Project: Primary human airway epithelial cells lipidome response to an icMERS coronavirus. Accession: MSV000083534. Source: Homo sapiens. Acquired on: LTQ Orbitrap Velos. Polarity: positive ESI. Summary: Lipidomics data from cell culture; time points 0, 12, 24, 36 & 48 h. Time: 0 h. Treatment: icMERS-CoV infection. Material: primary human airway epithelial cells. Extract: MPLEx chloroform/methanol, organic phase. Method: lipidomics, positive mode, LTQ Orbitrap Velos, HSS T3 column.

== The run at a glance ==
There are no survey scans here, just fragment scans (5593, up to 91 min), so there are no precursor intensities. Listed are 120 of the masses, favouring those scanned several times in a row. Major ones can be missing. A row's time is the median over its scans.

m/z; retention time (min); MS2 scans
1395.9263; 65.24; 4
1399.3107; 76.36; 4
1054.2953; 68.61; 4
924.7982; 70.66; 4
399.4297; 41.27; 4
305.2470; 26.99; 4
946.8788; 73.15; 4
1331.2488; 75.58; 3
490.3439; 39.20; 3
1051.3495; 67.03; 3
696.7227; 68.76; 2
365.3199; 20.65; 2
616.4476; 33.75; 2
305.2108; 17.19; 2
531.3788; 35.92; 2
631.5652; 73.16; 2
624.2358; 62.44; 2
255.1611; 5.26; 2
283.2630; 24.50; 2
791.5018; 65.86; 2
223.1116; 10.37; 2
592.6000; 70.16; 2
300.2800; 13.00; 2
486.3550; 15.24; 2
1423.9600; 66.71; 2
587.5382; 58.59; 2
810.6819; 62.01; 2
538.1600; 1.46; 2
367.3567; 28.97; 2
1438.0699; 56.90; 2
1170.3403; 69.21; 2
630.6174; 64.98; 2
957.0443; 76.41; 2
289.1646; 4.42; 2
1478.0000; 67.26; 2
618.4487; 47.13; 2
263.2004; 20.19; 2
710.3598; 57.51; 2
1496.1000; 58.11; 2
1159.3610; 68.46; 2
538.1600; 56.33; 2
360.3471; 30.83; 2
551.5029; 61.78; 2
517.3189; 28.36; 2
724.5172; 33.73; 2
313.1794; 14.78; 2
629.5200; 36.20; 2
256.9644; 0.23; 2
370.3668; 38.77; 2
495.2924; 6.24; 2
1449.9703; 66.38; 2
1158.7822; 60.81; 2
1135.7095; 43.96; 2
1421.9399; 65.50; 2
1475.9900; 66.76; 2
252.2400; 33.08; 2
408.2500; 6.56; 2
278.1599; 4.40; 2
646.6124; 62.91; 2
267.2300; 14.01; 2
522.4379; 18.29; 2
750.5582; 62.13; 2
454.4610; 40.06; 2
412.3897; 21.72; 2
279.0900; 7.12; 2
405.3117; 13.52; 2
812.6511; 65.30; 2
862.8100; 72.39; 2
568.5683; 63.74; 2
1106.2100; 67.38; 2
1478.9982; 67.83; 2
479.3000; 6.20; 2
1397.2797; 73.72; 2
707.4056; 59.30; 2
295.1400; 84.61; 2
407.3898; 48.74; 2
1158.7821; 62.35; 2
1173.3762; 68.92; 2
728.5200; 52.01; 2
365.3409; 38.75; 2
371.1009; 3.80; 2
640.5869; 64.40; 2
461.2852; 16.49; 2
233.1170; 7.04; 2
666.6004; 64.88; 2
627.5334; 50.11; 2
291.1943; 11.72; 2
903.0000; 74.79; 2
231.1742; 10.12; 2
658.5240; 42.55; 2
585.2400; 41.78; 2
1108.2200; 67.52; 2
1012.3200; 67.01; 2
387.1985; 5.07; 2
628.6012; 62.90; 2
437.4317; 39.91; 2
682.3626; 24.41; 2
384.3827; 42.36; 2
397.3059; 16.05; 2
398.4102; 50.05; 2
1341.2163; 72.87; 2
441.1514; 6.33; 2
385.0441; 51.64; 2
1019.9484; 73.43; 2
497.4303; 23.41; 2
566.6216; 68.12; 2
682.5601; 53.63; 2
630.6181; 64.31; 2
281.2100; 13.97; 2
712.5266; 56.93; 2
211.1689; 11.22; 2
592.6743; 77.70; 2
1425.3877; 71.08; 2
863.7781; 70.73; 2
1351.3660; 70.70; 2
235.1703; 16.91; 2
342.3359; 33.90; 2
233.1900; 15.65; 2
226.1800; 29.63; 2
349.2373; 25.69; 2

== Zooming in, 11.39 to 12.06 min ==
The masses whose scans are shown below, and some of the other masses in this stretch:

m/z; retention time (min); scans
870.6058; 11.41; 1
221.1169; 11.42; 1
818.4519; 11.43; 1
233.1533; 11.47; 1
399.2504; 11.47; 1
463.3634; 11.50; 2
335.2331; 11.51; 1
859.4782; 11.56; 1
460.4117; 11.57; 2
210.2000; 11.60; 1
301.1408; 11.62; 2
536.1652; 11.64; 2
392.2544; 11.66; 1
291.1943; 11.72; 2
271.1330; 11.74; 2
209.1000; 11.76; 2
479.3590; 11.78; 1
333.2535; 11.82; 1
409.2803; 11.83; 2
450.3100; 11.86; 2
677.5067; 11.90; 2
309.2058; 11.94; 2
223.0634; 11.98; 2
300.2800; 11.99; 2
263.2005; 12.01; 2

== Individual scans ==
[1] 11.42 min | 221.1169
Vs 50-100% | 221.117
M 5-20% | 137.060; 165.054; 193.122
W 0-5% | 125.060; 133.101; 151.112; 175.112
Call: Composition C13H17O3+; not identified further.
Fragment ions: 221.117 C13H17O3+ (precursor); 193.122 C12H17O2+ (CO lost); 175.112 C12H15O+ (CH2O2 lost); 165.054 C9H9O3+ (C4H8 lost); 151.112 C10H15O+ (C3H2O2 lost); 137.060 C8H9O2+ (C5H8O lost); 133.101 C10H13+ (C3H4O3 lost); 125.060 C7H9O2+ (C6H8O lost)

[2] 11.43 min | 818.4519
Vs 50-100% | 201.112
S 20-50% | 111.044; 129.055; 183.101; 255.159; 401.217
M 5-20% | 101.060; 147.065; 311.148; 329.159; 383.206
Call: Tentatively O=C1CCCCC(=O)OCCCCOC(=O)CCCCC(=O)OCCCCOC(=O)CCCCC(=O)OCCCCOC(=O)CCCCC(=O)OCCCCO1 (C40H64O16, [M+NH4]+).
Ranked candidates for C40H64O16 [M+NH4]+: 61% O=C1CCCCC(=O)OCCCCOC(=O)CCCCC(=O)OCCCCOC(=O)CCCCC(=O)OCCCCOC(=O)CCCCC(=O)OCCCCO1; 39% something else
Fragment ions: 401.217 C20H33O8+; 383.206 C20H31O7+; 329.159 C16H25O7+; 311.148 C16H23O6+; 255.159 C14H23O4+; 201.112 C10H17O4+; 183.101 C10H15O3+; 147.065 C6H11O4+; 129.055 C6H9O3+; 111.044 C6H7O2+; 101.060 C5H9O2+

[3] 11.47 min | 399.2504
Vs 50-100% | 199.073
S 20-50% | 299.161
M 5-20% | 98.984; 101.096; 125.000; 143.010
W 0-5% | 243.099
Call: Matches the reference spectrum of Tri(butoxyethyl)phosphate. Formula C18H39O7P, ion [M+H]+, structure C(COCCCC)OP(=O)(OCCOCCCC)OCCOCCCC. Belongs to Organic acids and derivatives / Organic phosphoric acids and derivatives.
Fragment ions: 299.161 C12H28O6P+ (piece *OP(=O)(OCCOCCCC)OCCOCCCC); 243.099 C8H20O6P+; 199.073 C6H16O5P+; 143.010 C2H8O5P+; 125.000 C2H6O4P+; 101.096 C6H13O+ (piece *CCOCCCC); 98.984 H4O4P+

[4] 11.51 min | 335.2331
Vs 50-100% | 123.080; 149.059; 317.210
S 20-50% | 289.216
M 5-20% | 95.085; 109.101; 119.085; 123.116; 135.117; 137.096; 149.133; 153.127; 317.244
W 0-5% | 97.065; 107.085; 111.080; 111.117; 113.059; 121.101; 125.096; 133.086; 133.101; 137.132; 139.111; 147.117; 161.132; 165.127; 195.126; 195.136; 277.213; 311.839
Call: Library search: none. No formula scored well. Fragments with one fitting formula: 149.133 C11H17+, 135.117 C10H15+, 123.116 C9H15+, 123.080 C8H11O+, 119.085 C9H11+, 109.101 C8H13+, 95.085 C7H11+.

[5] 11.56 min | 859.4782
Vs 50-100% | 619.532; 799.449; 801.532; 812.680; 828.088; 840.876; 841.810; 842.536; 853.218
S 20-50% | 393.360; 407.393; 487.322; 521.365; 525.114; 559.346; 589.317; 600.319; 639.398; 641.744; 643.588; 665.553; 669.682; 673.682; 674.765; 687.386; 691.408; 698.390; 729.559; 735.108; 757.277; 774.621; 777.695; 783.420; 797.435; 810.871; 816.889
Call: Tentative composition C42H71N2O16+. This ion alone may not settle the call. Much of the strong signal is not assigned to this ion.

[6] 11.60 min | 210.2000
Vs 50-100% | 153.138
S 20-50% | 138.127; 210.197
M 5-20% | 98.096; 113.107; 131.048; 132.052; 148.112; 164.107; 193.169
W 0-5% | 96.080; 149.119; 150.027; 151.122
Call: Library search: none. No formula scored well.

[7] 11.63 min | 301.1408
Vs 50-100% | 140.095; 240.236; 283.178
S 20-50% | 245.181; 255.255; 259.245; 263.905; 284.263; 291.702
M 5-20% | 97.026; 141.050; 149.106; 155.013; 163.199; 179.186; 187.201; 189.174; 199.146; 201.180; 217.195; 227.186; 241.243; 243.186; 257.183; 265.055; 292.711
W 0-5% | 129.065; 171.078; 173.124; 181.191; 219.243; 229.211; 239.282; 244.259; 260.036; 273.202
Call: Tentative composition C16H22NaO4+. This ion alone may not settle the call. Much of the strong signal is not assigned to this ion.

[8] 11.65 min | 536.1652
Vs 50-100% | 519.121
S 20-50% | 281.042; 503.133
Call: Likely siloxane background ion. This scan alone may not settle the call.

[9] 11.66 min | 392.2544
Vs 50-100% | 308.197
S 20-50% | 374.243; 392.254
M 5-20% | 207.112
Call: Ion C21H34N3O4+, likely [M+H]+ of C21H33N3O4; structure open. Class: Benzene and substituted derivatives.
Ranked candidates for C21H33N3O4 [M+H]+: 4% CC(C)(C)C(=O)Nc1cc(NC(=O)C(C)(C)C)c(O)c(NC(=O)C(C)(C)C)c1 (in silico); 4% CC(C)CC(=O)Nc1cc(NC(=O)CC(C)C)c(O)c(NC(=O)CC(C)C)c1 (in silico); 3% CCCCC(=O)Nc1cc(NC(=O)CCCC)c(O)c(NC(=O)CCCC)c1 (in silico); 89% something else
Fragment ions: 392.254 C21H34N3O4+ (precursor); 374.243 C21H32N3O3+ (H2O lost); 308.197 C16H26N3O3+ (C5H8O lost); 207.112 C11H15N2O2+

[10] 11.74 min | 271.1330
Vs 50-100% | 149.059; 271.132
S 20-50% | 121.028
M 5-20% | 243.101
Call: Likely bis(4-ethoxyphenyl)methanone, CCOc1ccc(C(=O)c2ccc(OCC)cc2)cc1 (C17H18O3, [M+H]+). Class: Benzene and substituted derivatives.
Ranked candidates for C17H18O3 [M+H]+: 75% bis(4-ethoxyphenyl)methanone, CCOc1ccc(C(=O)c2ccc(OCC)cc2)cc1; 3% bis(3-ethyl-4-hydroxyphenyl)methanone, CCc1cc(C(=O)c2ccc(O)c(CC)c2)ccc1O; 22% something else
Fragment ions: 271.132 C17H19O3+ (precursor); 243.101 C15H15O3+ (C2H4 lost); 149.059 C9H9O2+ (piece *C(=O)c1ccc(OCC)cc1); 121.028 C7H5O2+

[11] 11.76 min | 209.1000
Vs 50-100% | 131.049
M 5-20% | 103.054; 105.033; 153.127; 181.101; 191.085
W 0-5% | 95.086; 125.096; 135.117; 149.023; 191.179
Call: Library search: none. Formula candidates: C12H17OS+ 0.30. Fragments with one fitting formula: 103.054 C8H7+.

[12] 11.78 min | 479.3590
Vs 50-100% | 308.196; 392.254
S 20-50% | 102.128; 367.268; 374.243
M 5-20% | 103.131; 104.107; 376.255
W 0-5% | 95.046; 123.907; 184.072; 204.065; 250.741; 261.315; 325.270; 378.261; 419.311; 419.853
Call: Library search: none. Formula candidates: C26H47N4O4+ 0.22. Fragments with one fitting formula: 104.107 C5H14NO+, 102.128 C6H16N+.

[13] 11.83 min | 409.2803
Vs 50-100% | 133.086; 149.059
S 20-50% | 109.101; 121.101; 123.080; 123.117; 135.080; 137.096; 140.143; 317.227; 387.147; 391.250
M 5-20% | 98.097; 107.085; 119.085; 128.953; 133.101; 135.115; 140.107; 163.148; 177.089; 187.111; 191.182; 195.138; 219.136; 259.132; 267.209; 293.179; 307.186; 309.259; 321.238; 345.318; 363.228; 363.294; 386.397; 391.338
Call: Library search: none. No formula scored well. Fragments with one fitting formula: 163.148 C12H19+, 140.143 C9H18N+, 140.107 C8H14NO+, 137.096 C9H13O+, 135.080 C9H11O+, 133.101 C10H13+, 133.086 C6H13O3+, 123.117 C9H15+, 123.080 C8H11O+, 121.101 C9H13+, 119.085 C9H11+, 109.101 C8H13+, 107.085 C8H11+, 98.097 C6H12N+.

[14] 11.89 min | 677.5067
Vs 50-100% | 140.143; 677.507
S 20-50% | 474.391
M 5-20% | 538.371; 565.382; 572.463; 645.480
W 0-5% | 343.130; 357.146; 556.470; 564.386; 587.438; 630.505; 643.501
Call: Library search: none. Formula candidates: C37H70N2NaO7+ 0.15. Losses from the precursor: CH4O to 645.480. Fragments with one fitting formula: 140.143 C9H18N+.

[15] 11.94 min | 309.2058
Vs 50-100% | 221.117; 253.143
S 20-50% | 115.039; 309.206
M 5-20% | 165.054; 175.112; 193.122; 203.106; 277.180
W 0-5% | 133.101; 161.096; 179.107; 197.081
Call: Composition C18H29O4+; not identified further.
Fragment ions: 309.206 C18H29O4+ (precursor); 277.180 C17H25O3+ (CH4O lost); 253.143 C14H21O4+ (C4H8 lost); 221.117 C13H17O3+ (C5H12O lost); 197.081 C10H13O4+; 193.122 C12H17O2+; 175.112 C12H15O+; 165.054 C9H9O3+; 133.101 C10H13+; 115.039 C5H7O3+

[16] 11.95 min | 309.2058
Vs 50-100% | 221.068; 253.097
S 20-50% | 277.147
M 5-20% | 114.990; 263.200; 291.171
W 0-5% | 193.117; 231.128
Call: Composition C18H29O4+; not identified further. This scan alone may not settle the call. Much of the strong signal is not assigned to this ion.

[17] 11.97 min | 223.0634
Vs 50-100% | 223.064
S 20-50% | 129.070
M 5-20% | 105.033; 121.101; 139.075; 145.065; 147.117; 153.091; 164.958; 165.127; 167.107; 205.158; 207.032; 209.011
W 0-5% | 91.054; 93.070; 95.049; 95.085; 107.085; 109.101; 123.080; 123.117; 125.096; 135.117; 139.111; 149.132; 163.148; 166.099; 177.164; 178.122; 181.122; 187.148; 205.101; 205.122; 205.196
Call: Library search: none. No formula scored well. Fragments with one fitting formula: 129.070 C10H9+, 125.096 C8H13O+, 107.085 C8H11+, 95.085 C7H11+, 95.049 C6H7O+, 93.070 C7H9+, 91.054 C7H7+.

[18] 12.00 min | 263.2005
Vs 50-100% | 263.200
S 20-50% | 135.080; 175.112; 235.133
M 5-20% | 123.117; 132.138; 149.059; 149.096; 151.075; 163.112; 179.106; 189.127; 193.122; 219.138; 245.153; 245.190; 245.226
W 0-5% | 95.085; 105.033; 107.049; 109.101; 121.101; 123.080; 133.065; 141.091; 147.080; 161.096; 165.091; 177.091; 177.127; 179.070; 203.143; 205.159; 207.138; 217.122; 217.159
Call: Tentative composition C17H27O2+.
Fragment ions: 263.200 C17H27O2+ (precursor); 245.190 C17H25O+ (H2O lost); 219.138 C14H19O2+ (C3H8 lost); 217.159 C15H21O+ (C2H6O lost); 207.138 C13H19O2+ (C4H8 lost); 205.159 C14H21O+ (C3H6O lost); 203.143 C14H19O+ (C3H8O lost); 193.122 C12H17O2+ (C5H10 lost); 189.127 C13H17O+ (C4H10O lost); 179.106 C11H15O2+ (C6H12 lost); 177.127 C12H17O+ (C5H10O lost); 177.091 C11H13O2+ (C6H14 lost); 175.112 C12H15O+ (C5H12O lost); 165.091 C10H13O2+ (C7H14 lost); 163.112 C11H15O+; 161.096 C11H13O+; 151.075 C9H11O2+; 149.096 C10H13O+; 149.059 C9H9O2+; 147.080 C10H11O+; 141.091 C8H13O2+; 135.080 C9H11O+; 133.065 C9H9O+; 123.117 C9H15+; 123.080 C8H11O+; 121.101 C9H13+; 109.101 C8H13+; 107.049 C7H7O+; 105.033 C7H5O+; 95.085 C7H11+

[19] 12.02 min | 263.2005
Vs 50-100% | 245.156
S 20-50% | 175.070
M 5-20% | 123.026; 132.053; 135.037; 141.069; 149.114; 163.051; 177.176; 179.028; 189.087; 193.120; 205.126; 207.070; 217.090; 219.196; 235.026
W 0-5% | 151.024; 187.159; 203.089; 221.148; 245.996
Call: Tentative composition C17H27O2+. This scan alone may not settle the call. Much of the strong signal is not assigned to this ion.

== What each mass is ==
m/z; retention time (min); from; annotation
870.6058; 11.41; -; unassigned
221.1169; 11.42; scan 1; C13H17O3+
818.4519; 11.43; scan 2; tentatively O=C1CCCCC(=O)OCCCCOC(=O)CCCCC(=O)OCCCCOC(=O)CCCCC(=O)OCCCCOC(=O)CCCCC(=O)OCCCCO1, C40H64O16 [M+NH4]+, usually a lab contaminant
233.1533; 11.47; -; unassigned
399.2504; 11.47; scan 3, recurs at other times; putatively Tri(butoxyethyl)phosphate, C18H39O7P [M+H]+, usually a lab contaminant (perhaps background, or a peak's tail)
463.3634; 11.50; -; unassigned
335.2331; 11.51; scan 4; unassigned
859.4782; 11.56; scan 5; tentatively C42H71N2O16+ (the spectrum may be mixed)
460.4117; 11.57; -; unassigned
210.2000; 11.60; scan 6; unassigned
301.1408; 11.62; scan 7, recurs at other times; tentatively C16H22NaO4+ (the spectrum may be mixed) (perhaps background, or a peak's tail)
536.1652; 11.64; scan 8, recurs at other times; probably a siloxane background ion (perhaps background, or a peak's tail)
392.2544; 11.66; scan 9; probably C21H33N3O4 [M+H]+
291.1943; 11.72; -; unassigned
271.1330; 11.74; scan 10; likely bis(4-ethoxyphenyl)methanone, C17H18O3 [M+H]+
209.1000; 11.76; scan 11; unassigned
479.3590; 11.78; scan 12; unassigned
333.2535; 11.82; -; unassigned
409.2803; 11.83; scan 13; unassigned
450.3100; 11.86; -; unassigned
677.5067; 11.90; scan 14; unassigned
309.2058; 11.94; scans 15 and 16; C18H29O4+
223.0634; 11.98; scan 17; unassigned
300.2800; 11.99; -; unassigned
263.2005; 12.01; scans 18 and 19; tentatively C17H27O2+